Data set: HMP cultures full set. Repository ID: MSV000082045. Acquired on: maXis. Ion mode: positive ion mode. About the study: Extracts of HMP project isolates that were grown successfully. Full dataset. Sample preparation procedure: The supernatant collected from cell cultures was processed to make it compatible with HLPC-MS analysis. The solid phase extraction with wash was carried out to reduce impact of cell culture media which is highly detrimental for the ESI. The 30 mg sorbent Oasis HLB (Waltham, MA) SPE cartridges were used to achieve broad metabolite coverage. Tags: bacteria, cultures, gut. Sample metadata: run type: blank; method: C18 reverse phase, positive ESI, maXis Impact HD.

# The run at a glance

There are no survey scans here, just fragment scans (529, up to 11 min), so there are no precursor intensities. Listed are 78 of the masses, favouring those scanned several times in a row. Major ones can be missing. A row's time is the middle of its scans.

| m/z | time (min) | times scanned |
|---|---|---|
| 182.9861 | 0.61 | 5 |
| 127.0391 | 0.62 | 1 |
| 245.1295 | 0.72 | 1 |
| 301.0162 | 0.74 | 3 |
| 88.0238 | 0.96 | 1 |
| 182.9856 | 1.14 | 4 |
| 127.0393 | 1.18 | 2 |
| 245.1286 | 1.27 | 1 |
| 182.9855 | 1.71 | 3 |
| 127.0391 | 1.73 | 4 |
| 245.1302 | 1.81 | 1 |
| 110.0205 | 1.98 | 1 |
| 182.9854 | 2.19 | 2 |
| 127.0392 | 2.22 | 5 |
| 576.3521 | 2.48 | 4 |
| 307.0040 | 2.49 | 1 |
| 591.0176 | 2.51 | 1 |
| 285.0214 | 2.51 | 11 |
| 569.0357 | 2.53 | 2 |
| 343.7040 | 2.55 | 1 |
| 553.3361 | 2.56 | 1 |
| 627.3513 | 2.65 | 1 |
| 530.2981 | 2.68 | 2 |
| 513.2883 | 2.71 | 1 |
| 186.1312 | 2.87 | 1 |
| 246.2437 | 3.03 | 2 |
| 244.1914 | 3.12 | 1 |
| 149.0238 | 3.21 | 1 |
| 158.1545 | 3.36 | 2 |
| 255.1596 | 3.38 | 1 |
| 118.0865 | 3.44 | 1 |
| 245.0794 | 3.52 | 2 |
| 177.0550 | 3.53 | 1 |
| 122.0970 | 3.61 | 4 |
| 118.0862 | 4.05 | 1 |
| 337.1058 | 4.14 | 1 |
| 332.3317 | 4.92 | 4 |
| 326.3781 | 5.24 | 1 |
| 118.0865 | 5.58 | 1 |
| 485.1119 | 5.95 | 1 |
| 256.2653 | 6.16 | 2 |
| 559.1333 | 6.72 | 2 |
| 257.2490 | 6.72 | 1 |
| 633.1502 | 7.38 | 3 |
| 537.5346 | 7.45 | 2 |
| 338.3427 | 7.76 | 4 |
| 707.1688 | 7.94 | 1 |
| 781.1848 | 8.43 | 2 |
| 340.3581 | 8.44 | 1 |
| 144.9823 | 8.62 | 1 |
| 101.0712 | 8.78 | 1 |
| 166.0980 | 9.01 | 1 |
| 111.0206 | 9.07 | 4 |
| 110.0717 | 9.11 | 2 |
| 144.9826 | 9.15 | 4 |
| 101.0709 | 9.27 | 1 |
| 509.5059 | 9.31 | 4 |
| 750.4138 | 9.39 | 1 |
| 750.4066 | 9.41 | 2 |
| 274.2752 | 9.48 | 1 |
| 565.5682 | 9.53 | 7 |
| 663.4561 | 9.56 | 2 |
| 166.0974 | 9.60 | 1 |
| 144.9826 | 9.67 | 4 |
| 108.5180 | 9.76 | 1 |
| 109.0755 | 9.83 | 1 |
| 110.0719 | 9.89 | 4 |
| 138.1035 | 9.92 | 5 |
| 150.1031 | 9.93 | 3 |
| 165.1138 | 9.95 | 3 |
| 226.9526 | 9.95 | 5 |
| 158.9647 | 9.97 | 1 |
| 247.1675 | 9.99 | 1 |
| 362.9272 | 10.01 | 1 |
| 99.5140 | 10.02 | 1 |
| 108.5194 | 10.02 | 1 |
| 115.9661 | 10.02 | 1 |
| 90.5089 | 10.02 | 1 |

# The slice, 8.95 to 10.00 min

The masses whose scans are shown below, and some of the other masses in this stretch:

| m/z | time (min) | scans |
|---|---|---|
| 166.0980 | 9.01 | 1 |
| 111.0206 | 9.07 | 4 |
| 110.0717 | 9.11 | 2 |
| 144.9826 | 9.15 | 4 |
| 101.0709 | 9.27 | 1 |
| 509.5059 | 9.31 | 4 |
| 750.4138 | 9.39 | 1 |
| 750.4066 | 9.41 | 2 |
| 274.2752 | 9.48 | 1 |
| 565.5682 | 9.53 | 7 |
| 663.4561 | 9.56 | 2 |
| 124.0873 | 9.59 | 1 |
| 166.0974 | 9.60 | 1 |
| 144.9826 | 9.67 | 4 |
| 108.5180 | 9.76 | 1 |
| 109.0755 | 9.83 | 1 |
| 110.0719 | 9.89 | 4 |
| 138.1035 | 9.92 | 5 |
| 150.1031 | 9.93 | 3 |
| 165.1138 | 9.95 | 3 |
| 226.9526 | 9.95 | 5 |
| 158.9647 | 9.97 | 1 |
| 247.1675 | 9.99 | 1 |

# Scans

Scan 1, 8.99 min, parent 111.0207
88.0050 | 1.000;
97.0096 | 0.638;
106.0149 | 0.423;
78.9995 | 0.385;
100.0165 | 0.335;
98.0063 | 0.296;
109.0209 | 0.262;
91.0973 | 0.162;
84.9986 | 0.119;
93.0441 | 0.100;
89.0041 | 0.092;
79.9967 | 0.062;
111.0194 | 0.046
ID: Best ion formula, uncertain: C2H8O3P+. A better scan would help confirm this. Much of the strong signal is not assigned to this ion.

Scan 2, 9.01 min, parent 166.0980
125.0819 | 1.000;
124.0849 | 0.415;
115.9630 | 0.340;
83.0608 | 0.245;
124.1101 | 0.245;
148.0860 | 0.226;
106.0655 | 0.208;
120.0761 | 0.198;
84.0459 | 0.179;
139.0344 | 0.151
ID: Losses from the precursor: H2O to 148.0860. Fragments with one fitting formula: 106.0655 C7H8N+, 83.0608 C4H7N2+.

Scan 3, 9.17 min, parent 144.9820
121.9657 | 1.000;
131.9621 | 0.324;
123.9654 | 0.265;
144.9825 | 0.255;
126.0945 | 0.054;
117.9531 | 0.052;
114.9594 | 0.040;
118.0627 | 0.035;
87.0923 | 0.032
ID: Reads as inorganic or metal-containing ion. Confidence 0.80.

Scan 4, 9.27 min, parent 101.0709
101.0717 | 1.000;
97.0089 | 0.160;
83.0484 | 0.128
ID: Best ion formula, uncertain: C4H9N2O+.

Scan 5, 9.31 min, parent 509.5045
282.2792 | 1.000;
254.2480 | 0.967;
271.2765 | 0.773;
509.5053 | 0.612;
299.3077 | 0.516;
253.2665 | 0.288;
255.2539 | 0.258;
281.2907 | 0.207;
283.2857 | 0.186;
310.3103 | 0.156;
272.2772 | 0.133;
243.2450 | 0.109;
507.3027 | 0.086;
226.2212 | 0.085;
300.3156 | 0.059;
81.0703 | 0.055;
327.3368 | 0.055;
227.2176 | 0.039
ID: Tentatively N-[2-(tetradecanoylamino)ethyl]hexadecanamide, CCCCCCCCCCCCCCCC(=O)NCCNC(=O)CCCCCCCCCCCCC or a related isomer (C32H64N2O2, [M+H]+). A better scan would help confirm this. Confidence 0.68.
Peak formulas, by exact mass: 81.0703: C6H9+; 254.2480: C16H32NO+; 282.2792: C18H36NO+; 310.3103: C20H40NO+; 327.3368: C20H43N2O+; 509.5053: precursor

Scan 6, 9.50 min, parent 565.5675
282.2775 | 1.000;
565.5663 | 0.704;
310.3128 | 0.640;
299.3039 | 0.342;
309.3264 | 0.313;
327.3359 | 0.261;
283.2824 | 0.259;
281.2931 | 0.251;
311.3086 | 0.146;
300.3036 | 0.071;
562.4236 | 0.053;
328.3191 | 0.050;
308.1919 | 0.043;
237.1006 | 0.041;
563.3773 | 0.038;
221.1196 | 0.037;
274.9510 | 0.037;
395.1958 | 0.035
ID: [M+H]+ of C36H72N2O2; probably N-[2-(hexadecanoylamino)ethyl]octadecanamide, CCCCCCCCCCCCCCCCCC(=O)NCCNC(=O)CCCCCCCCCCCCCCC or a near isomer. Confidence 0.71.
Peak formulas, by exact mass: 281.2931: C18H37N2+; 282.2775: C18H36NO+; 299.3039: C18H39N2O+; 309.3264: C20H41N2+; 327.3359: C20H43N2O+; 328.3191: C20H42NO2+; 565.5663: precursor

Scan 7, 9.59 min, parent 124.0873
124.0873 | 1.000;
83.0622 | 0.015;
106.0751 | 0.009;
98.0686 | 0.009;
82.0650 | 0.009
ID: Best ion formula, uncertain: C6H10N3+. A better scan would help confirm this.

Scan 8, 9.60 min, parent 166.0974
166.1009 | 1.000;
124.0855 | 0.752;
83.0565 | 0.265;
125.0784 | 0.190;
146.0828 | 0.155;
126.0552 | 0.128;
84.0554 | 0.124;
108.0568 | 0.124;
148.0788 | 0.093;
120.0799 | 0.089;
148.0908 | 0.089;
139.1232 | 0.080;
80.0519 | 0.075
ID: Losses from the precursor: C2H2O to 124.0855. Fragments with one fitting formula: 120.0799 C8H10N+.

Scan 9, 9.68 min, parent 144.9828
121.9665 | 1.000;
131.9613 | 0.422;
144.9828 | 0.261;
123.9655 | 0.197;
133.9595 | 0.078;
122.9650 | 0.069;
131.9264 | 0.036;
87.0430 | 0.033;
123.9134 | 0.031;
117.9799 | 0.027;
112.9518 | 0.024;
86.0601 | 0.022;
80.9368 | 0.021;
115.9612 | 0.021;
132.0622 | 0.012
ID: Reads as inorganic or metal-containing ion. Confidence 0.80.

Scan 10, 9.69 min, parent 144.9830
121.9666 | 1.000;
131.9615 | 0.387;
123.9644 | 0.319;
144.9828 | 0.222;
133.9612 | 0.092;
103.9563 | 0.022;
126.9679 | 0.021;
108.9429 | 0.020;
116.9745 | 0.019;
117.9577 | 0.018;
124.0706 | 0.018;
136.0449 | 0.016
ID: Reads as inorganic or metal-containing ion. Confidence 0.80.

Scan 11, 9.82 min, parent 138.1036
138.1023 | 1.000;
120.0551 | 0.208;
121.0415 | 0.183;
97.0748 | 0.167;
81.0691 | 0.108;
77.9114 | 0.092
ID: Best ion formula, uncertain: C7H12N3+. A better scan would help confirm this.

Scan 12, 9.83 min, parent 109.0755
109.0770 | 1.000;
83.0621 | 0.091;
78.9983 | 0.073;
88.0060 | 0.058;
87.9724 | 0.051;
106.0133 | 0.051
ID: Best ion formula, uncertain: C6H9N2+. A better scan would help confirm this.

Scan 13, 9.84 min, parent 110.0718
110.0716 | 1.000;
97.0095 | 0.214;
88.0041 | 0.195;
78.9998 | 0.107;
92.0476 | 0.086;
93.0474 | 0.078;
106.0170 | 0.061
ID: Composition C5H8N3+; not identified further. A better scan would help confirm this.

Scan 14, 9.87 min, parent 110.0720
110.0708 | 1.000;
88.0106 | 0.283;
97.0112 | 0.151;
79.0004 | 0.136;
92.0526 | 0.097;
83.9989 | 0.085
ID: Composition C5H8N3+; not identified further. A better scan would help confirm this.

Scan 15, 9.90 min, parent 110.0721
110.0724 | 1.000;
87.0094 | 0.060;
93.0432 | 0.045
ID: Composition C5H8N3+; not identified further. A better scan would help confirm this.

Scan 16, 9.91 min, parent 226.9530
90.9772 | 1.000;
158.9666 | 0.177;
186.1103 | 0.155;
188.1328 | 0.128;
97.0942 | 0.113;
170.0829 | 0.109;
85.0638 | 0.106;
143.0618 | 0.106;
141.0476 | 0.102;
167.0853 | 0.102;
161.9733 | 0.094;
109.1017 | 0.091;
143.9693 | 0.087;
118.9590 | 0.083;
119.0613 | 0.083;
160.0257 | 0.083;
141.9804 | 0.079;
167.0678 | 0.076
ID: Reads as salt cluster ion. A better scan would help confirm this. Confidence 0.95.

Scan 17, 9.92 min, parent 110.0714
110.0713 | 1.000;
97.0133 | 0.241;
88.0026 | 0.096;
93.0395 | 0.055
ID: Best ion formula, uncertain: C5H8N3+.

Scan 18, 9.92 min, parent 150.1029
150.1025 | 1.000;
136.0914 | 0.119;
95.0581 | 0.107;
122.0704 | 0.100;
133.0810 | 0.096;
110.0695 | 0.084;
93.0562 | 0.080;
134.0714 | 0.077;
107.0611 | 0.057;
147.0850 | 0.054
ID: Best ion formula, uncertain: C8H12N3+.

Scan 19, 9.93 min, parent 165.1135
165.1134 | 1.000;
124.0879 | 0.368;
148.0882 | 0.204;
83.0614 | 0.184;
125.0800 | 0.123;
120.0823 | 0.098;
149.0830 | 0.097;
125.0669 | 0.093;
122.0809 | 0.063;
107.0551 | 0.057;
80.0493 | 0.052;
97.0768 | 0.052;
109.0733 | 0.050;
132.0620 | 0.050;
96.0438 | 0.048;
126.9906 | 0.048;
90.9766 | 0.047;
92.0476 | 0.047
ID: Composition C8H13N4+; not identified further. A better scan would help confirm this.

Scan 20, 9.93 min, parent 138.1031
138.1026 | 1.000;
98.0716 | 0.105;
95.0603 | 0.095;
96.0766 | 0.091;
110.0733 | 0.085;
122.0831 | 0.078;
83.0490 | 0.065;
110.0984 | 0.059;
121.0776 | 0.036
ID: Likely formula C7H11N3 ([M+H]+, ion C7H12N3+).

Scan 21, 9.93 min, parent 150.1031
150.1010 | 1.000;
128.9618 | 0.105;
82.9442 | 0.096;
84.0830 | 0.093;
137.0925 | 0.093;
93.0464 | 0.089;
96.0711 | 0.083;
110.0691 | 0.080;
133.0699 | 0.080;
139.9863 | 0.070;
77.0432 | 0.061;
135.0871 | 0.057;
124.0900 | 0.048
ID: Best ion formula, uncertain: C8H12N3+. A better scan would help confirm this.

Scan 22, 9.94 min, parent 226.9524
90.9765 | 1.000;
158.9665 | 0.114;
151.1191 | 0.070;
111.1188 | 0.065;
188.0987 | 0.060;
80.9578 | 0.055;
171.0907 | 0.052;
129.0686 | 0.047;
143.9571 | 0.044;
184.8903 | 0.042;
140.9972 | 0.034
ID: Reads as salt cluster ion. Confidence 0.97.

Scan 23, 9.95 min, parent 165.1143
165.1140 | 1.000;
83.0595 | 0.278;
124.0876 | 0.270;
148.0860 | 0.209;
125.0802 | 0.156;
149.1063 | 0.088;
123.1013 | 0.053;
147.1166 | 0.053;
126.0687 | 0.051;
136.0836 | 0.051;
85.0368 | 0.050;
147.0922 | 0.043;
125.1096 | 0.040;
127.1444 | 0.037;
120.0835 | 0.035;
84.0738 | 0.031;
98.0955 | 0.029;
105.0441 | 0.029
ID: Best ion formula, uncertain: C8H13N4+. A better scan would help confirm this. Confidence 0.77.
Peak formulas, by exact mass: 83.0595: C4H7N2+ loss of C4H6N2; 98.0955: C6H12N+ loss of C2HN3; 105.0441: C6H5N2+ loss of C2H8N2; 124.0876: C6H10N3+ loss of C2H3N; 148.0860: C8H10N3+ loss of NH3; 165.1140: precursor

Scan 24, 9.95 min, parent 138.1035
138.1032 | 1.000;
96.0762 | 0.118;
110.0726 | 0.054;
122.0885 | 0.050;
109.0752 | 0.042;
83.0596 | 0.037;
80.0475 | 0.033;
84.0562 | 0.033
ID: Best ion formula, uncertain: C7H12N3+. A better scan would help confirm this.

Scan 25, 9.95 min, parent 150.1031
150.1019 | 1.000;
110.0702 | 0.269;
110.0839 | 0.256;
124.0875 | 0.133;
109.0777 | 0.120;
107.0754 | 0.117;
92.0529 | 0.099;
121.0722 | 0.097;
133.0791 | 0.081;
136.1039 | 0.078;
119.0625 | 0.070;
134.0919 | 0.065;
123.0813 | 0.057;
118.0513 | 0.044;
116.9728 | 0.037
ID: Composition C8H12N3+; not identified further. A better scan would help confirm this.

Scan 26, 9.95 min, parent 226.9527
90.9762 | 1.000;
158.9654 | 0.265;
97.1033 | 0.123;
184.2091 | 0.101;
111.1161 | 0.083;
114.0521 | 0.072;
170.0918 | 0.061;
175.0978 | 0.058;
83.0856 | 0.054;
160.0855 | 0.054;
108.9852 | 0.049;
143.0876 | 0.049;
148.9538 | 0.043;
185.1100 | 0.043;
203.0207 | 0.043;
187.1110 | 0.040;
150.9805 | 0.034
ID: Reads as salt cluster ion. Confidence 0.97.

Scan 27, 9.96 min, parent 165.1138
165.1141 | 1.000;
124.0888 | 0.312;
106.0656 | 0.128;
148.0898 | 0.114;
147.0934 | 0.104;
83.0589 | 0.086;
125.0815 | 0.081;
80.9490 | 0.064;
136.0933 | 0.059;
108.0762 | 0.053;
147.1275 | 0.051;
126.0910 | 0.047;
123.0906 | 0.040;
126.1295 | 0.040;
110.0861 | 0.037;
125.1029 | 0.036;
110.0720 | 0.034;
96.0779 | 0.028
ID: Composition C8H13N4+; not identified further. A better scan would help confirm this.

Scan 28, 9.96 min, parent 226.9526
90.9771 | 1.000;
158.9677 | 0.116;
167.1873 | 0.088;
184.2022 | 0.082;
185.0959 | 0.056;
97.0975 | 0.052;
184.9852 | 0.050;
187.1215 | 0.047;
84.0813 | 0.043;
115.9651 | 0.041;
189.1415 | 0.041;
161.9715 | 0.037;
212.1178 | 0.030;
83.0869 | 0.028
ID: Reads as salt cluster ion. Confidence 0.97.

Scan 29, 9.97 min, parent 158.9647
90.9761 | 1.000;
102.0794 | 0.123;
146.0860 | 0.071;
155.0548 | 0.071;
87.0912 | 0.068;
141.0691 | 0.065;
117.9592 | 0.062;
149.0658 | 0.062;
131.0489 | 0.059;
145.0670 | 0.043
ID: Reads as salt cluster ion. A better scan would help confirm this. Confidence 0.95.

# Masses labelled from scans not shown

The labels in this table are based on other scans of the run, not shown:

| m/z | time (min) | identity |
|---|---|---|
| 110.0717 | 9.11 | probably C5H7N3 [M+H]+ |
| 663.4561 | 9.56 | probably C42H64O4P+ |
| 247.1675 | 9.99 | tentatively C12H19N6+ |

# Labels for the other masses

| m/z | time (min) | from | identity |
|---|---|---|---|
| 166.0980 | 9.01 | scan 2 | not assigned |
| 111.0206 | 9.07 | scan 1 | tentatively C2H8O3P+ (the spectrum may be mixed) |
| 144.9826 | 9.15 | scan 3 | probably an inorganic or metal-containing ion |
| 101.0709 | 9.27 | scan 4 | tentatively C4H9N2O+ |
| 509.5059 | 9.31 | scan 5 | tentatively N-[2-(tetradecanoylamino)ethyl]hexadecanamide or an isomer, C32H64N2O2 [M+H]+, usually a lab contaminant |
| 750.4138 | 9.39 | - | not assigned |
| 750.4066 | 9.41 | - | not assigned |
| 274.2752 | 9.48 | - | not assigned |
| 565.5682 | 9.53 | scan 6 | likely N-[2-(hexadecanoylamino)ethyl]octadecanamide or an isomer, C36H72N2O2 [M+H]+, usually a lab contaminant |
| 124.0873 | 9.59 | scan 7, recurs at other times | tentatively C6H10N3+ (perhaps background, or a peak's tail) |
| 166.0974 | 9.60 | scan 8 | not assigned |
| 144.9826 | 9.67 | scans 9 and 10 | probably an inorganic or metal-containing ion |
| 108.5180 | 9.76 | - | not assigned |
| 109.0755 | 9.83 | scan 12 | tentatively C6H9N2+ |
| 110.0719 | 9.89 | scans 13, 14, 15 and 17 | probably C5H8N3+ |
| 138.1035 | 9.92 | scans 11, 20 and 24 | probably C7H11N3 [M+H]+ |
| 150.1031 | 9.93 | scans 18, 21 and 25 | tentatively C8H12N3+ |
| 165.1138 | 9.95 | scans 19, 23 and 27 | probably C8H13N4+ |
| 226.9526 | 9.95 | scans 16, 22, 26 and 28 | probably a salt cluster ion |
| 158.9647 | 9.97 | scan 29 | probably a salt cluster ion |